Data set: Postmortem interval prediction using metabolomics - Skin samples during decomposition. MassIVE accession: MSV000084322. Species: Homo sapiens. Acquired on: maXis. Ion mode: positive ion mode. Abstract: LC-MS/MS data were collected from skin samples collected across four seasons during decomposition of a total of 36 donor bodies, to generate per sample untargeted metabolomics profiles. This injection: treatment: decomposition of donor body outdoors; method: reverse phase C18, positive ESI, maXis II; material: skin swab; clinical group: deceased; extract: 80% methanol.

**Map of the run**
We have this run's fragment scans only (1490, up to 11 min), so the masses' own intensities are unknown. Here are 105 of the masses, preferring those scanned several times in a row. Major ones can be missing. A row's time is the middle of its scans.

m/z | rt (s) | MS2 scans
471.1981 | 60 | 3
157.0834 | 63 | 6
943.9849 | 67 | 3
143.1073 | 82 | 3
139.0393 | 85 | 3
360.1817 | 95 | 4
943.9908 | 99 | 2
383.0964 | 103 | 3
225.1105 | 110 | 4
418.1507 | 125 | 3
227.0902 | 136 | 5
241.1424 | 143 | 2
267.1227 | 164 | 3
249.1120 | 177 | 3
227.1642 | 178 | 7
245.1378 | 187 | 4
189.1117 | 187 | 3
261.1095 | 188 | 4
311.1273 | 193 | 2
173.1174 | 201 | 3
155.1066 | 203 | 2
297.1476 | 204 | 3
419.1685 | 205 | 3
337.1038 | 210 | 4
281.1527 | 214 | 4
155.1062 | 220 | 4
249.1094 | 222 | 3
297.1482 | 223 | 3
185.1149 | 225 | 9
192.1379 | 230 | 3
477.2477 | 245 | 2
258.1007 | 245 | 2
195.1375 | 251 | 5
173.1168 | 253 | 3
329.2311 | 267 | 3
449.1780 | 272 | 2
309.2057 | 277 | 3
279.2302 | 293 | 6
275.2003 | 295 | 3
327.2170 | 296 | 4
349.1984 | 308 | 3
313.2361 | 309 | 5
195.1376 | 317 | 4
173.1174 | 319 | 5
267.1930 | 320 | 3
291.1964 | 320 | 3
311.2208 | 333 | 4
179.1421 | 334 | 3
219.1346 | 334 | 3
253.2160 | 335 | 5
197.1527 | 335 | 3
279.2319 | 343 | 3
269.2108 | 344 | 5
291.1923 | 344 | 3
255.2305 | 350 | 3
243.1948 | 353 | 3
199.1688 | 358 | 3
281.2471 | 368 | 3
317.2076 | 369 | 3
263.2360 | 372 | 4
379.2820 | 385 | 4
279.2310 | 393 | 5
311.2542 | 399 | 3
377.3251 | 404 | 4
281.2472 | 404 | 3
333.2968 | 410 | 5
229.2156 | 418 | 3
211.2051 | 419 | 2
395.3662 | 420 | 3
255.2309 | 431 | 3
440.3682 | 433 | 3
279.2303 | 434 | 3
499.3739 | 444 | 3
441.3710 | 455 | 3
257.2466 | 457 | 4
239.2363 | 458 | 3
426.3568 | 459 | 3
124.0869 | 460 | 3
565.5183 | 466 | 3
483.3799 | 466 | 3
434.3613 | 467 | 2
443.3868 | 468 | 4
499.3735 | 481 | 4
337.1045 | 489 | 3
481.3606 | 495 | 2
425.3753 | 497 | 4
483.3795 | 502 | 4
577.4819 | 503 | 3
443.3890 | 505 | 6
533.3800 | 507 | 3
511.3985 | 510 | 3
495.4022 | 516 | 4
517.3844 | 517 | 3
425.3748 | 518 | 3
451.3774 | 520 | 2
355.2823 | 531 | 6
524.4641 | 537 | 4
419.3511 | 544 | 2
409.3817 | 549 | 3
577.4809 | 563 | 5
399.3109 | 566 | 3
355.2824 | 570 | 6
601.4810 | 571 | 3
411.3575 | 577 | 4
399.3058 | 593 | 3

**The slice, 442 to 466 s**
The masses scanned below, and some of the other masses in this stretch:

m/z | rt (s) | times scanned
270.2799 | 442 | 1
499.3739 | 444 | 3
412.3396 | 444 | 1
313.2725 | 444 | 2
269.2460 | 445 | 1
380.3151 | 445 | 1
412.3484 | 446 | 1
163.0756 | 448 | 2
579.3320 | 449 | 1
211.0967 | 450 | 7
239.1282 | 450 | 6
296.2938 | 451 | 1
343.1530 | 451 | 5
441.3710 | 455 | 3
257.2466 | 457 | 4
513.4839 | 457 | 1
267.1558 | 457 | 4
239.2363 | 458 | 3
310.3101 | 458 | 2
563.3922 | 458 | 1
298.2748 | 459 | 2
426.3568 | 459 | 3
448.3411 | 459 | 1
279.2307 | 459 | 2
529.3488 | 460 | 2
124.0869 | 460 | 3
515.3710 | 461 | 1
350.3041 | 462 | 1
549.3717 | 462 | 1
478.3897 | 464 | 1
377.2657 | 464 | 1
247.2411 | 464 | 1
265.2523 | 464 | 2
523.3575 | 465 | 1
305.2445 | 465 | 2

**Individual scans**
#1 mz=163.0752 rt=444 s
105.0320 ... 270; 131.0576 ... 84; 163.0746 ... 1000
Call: The ion is C10H11O2+. A better scan would help confirm this.
Possible structures (probability):
Allyl benzoate, C=CCOC(=O)c1ccccc1 as [M+H]+ (0.21)
Benzoylacetone, CC(=O)CC(=O)c1ccccc1 as [M+H]+ (0.14)
3-hydroxypropyl benzoate, O=C(OCCCO)c1ccccc1 as [M+H-H2O]+ (0.04)
other (0.61)

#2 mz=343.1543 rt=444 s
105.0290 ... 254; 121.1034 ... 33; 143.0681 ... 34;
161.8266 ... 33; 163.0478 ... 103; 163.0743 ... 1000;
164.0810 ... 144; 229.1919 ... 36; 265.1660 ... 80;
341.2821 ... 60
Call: [M+H]+ of C20H22O5; best candidate, uncertain: Di(propylene glycol) dibenzoate, CC(COCC(C)OC(=O)c1ccccc1)OC(=O)c1ccccc1. A better scan would help confirm this.
Possible structures for C20H22O5 [M+H]+ (probability):
Di(propylene glycol) dibenzoate, CC(COCC(C)OC(=O)c1ccccc1)OC(=O)c1ccccc1 (0.58)
2-(2-benzoyloxypropoxy)propyl benzoate, CC(COC(=O)c1ccccc1)OCC(C)OC(=O)c1ccccc1 (0.05)
3-(3-benzoyloxypropoxy)propyl benzoate, O=C(OCCCOCCCOC(=O)c1ccccc1)c1ccccc1 (0.05)
other (0.32)

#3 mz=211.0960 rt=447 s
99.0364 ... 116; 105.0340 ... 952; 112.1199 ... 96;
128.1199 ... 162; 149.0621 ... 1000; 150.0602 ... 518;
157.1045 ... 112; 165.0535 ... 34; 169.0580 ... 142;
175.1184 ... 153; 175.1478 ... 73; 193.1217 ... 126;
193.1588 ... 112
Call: Tentative composition C11H15O4+. A better scan would help confirm this. Some main peaks are unassigned, so the spectrum may be mixed.

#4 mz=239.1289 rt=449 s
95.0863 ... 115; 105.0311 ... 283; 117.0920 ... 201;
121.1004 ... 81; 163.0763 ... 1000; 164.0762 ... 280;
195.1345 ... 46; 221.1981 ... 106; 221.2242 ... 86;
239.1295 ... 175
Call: Fragments: 163.0763 C10H11O2+, 121.1004 C9H13+, 117.0920 C6H13O2+, 95.0863 C7H11+. Likely formula C13H18O4 ([M+H]+, ion C13H19O4+). Likely class: Benzene and substituted derivatives.

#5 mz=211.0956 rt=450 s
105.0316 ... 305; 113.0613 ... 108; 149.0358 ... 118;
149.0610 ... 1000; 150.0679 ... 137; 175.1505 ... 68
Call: Assigned ions: 149.0610 C9H9O2+, 113.0613 C6H9O2+. Likely 2-(2-Hydroxyethoxy)ethyl benzoate, O=C(OCCOCCO)c1ccccc1 (C11H14O4, [M+H]+). Likely class: Benzene and substituted derivatives.
Possible structures for C11H14O4 [M+H]+ (probability):
2-(2-Hydroxyethoxy)ethyl benzoate, O=C(OCCOCCO)c1ccccc1 (0.74)
other (0.26)

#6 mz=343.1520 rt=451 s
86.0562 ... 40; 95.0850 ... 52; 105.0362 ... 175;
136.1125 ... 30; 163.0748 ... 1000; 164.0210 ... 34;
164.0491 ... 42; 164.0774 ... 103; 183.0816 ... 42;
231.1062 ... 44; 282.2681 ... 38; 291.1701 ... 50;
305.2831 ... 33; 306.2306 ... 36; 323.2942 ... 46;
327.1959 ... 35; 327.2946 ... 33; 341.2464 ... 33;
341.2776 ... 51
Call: [M+H]+ of C20H22O5; best candidate, uncertain: Di(propylene glycol) dibenzoate, CC(COCC(C)OC(=O)c1ccccc1)OC(=O)c1ccccc1. A better scan would help confirm this.
Possible structures for C20H22O5 [M+H]+ (probability):
Di(propylene glycol) dibenzoate, CC(COCC(C)OC(=O)c1ccccc1)OC(=O)c1ccccc1 (0.65)
3-(3-benzoyloxypropoxy)propyl benzoate, O=C(OCCCOCCCOC(=O)c1ccccc1)c1ccccc1 (0.08)
2-(2-benzoyloxypropoxy)propyl benzoate, CC(COC(=O)c1ccccc1)OCC(C)OC(=O)c1ccccc1 (0.06)
other (0.21)

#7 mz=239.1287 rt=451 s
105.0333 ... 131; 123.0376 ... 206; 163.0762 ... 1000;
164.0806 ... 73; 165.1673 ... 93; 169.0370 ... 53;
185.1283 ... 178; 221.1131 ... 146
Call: Likely formula C13H18O4 ([M+H]+, ion C13H19O4+). Likely class: Benzene and substituted derivatives. A better scan would help confirm this.

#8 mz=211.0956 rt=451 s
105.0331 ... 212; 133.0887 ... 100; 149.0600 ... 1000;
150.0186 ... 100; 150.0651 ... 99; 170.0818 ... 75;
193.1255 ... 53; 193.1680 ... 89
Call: Likely 2-(2-Hydroxyethoxy)ethyl benzoate, O=C(OCCOCCO)c1ccccc1 (C11H14O4, [M+H]+). Likely class: Benzene and substituted derivatives. A better scan would help confirm this.
Possible structures for C11H14O4 [M+H]+ (probability):
2-(2-Hydroxyethoxy)ethyl benzoate, O=C(OCCOCCO)c1ccccc1 (0.77)
other (0.23)

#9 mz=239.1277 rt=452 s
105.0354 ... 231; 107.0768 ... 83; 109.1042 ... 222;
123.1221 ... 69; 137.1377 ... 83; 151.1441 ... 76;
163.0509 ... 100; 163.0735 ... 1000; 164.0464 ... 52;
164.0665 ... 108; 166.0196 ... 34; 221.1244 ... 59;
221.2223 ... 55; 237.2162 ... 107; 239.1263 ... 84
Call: The ion is C13H19O4+. A better scan would help confirm this. Some main peaks are unassigned, so the spectrum may be mixed.

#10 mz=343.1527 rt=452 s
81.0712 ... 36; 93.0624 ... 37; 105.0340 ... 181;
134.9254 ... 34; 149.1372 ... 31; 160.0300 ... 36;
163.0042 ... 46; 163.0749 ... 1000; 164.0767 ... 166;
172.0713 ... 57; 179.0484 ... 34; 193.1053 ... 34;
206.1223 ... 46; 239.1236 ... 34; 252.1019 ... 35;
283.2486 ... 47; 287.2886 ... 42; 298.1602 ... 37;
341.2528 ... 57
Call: Fragment formulas: 163.0749 C10H11O2+, 105.0340 C7H5O+. [M+H]+ of C20H22O5; best candidate, uncertain: Di(propylene glycol) dibenzoate, CC(COCC(C)OC(=O)c1ccccc1)OC(=O)c1ccccc1. Likely class: Benzene and substituted derivatives.
Possible structures for C20H22O5 [M+H]+ (probability):
Di(propylene glycol) dibenzoate, CC(COCC(C)OC(=O)c1ccccc1)OC(=O)c1ccccc1 (0.58)
2-(2-benzoyloxypropoxy)propyl benzoate, CC(COC(=O)c1ccccc1)OCC(C)OC(=O)c1ccccc1 (0.11)
3-(3-benzoyloxypropoxy)propyl benzoate, O=C(OCCCOCCCOC(=O)c1ccccc1)c1ccccc1 (0.10)
2-(1-benzoyloxypropan-2-yloxy)propyl benzoate, CC(COC(=O)c1ccccc1)OC(C)COC(=O)c1ccccc1 (0.09)
other (0.12)

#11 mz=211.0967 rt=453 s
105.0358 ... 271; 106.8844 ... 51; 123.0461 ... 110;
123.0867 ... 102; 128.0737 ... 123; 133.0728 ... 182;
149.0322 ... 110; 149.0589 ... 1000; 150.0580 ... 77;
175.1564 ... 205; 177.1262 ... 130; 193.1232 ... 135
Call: The ion is C11H15O4+. A better scan would help confirm this.

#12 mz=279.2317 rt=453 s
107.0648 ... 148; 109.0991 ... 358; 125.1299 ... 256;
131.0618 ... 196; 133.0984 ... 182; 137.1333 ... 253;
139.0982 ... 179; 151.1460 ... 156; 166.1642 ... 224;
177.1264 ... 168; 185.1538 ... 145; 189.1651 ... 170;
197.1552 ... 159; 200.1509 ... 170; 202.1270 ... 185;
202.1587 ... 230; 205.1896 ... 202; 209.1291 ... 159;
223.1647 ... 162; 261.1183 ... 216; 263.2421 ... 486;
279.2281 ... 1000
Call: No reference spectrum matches. Formula: undetermined. Low-mass fragments fit 137.1333 C10H17+.

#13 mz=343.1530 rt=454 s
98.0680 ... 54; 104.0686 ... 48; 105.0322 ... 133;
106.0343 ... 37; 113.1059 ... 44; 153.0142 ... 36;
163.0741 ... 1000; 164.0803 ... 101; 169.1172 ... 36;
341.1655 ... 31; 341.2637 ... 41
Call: [M+H]+ of C20H22O5; best candidate, uncertain: Di(propylene glycol) dibenzoate, CC(COCC(C)OC(=O)c1ccccc1)OC(=O)c1ccccc1. A better scan would help confirm this.
Possible structures for C20H22O5 [M+H]+ (probability):
Di(propylene glycol) dibenzoate, CC(COCC(C)OC(=O)c1ccccc1)OC(=O)c1ccccc1 (0.65)
3-(3-benzoyloxypropoxy)propyl benzoate, O=C(OCCCOCCCOC(=O)c1ccccc1)c1ccccc1 (0.08)
2-(2-benzoyloxypropoxy)propyl benzoate, CC(COC(=O)c1ccccc1)OCC(C)OC(=O)c1ccccc1 (0.07)
3-(2-benzoyloxypropoxy)propyl benzoate, CC(COCCCOC(=O)c1ccccc1)OC(=O)c1ccccc1 (0.03)
other (0.17)

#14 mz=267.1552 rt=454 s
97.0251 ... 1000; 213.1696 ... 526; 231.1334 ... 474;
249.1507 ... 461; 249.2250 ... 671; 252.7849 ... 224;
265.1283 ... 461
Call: Tentative composition C15H23O4+. A better scan would help confirm this.

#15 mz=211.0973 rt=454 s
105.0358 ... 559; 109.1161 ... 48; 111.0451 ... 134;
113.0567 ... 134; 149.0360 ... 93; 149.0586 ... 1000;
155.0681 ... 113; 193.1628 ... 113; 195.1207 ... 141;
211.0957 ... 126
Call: Assigned product ions: 149.0586 C9H9O2+, 111.0451 C6H7O2+. Tentative composition C11H15O4+.
Possible structures for C11H14O4 [M+H]+ (probability):
2-(2-Hydroxyethoxy)ethyl benzoate, O=C(OCCOCCO)c1ccccc1 (0.43)
other (0.57)

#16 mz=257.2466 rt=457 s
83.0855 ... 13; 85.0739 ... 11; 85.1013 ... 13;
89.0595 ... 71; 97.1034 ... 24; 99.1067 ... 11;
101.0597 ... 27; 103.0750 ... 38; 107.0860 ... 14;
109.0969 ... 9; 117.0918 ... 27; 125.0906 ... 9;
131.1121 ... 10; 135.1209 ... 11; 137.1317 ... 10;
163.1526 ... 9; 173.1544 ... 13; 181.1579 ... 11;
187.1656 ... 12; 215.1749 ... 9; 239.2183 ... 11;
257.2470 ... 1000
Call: Fragment formulas: 117.0918 C6H13O2+, 107.0860 C8H11+, 103.0750 C5H11O2+, 101.0597 C5H9O2+, 85.1013 C6H13+, 83.0855 C6H11+. The ion is C16H33O2+. Likely class: Fatty Acyls.

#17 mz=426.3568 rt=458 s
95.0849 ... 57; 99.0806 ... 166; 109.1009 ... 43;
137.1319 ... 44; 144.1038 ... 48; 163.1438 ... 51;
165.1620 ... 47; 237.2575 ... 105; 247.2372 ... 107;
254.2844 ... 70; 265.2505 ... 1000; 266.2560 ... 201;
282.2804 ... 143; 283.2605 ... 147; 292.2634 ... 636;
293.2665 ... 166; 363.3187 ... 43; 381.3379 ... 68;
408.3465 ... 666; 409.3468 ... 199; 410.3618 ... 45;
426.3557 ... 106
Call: Assigned ions: 408.3465 C25H46NO3+, 292.2634 C19H34NO+, 265.2505 C18H33O+. The ion is C25H48NO4+.

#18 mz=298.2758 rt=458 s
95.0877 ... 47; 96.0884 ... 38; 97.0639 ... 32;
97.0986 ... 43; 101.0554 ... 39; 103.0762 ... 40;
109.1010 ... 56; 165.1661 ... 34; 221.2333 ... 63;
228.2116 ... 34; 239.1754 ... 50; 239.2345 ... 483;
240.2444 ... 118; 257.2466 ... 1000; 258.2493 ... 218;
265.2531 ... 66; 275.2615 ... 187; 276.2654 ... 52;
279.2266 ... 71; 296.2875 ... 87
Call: Assigned product ions: 257.2466 C16H33O2+, 239.2345 C16H31O+, 109.1010 C8H13+. The ion is C18H36NO2+.

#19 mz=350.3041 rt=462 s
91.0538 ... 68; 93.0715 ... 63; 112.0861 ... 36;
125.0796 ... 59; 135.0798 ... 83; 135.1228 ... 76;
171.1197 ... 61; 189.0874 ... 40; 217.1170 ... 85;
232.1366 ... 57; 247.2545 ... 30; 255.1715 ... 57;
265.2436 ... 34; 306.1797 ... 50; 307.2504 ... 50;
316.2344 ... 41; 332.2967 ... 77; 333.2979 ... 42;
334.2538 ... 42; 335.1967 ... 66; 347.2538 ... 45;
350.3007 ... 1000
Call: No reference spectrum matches. Formula: undetermined. Mass differences fit H2O to 332.2967. Low-mass fragments fit 93.0715 C7H9+.

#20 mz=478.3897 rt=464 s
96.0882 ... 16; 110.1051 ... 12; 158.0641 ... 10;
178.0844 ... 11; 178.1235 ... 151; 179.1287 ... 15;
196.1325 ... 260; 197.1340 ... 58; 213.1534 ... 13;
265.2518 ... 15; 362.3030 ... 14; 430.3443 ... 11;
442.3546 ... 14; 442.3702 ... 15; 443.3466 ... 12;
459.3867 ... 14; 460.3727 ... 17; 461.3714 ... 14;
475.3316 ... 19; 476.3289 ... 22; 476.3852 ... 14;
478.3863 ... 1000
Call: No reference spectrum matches. Formula candidates: C29H52NO4+ 0.48.

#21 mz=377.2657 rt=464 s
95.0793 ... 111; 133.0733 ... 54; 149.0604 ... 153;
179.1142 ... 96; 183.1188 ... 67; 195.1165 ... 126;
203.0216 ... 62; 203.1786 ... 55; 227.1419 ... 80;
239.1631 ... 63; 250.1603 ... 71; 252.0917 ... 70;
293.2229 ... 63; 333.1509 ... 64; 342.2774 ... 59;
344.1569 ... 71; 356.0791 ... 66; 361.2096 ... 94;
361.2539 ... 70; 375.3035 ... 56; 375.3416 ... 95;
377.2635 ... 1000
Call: Tentative composition C21H38NaO4+. This ion alone may not settle the call.

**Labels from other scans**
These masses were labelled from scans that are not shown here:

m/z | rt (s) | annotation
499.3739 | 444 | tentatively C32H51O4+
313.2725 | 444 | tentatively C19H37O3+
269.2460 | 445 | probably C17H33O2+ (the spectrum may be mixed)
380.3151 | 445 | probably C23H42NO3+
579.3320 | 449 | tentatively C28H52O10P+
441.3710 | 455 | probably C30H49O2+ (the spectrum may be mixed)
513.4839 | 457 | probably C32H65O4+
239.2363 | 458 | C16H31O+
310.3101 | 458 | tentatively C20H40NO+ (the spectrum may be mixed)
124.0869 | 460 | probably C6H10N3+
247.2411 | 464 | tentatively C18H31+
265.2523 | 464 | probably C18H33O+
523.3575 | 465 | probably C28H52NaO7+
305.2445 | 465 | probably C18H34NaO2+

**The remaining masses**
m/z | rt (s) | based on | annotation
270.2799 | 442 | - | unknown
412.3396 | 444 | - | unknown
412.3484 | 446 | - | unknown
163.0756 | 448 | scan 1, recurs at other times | probably C10H11O2+ (perhaps background, or a peak's tail)
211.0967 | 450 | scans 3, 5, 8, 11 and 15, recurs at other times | likely 2-(2-Hydroxyethoxy)ethyl benzoate, C11H14O4 [M+H]+, usually a lab contaminant (perhaps background, or a peak's tail)
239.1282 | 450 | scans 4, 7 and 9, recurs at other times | probably C13H18O4 [M+H]+ (perhaps background, or a peak's tail)
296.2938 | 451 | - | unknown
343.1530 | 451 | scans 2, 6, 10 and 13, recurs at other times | tentatively Di(propylene glycol) dibenzoate, C20H22O5 [M+H]+, usually a lab contaminant (perhaps background, or a peak's tail)
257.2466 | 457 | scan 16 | C16H33O2+
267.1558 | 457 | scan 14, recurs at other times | tentatively C15H23O4+ (perhaps background, or a peak's tail)
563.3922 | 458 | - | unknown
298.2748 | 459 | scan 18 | C18H36NO2+
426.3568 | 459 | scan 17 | C25H48NO4+
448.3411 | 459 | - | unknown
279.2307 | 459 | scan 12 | unknown
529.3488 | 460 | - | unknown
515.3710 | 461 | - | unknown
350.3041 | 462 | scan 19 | unknown
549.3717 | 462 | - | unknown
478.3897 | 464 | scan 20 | unknown
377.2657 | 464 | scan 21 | tentatively C21H38NaO4+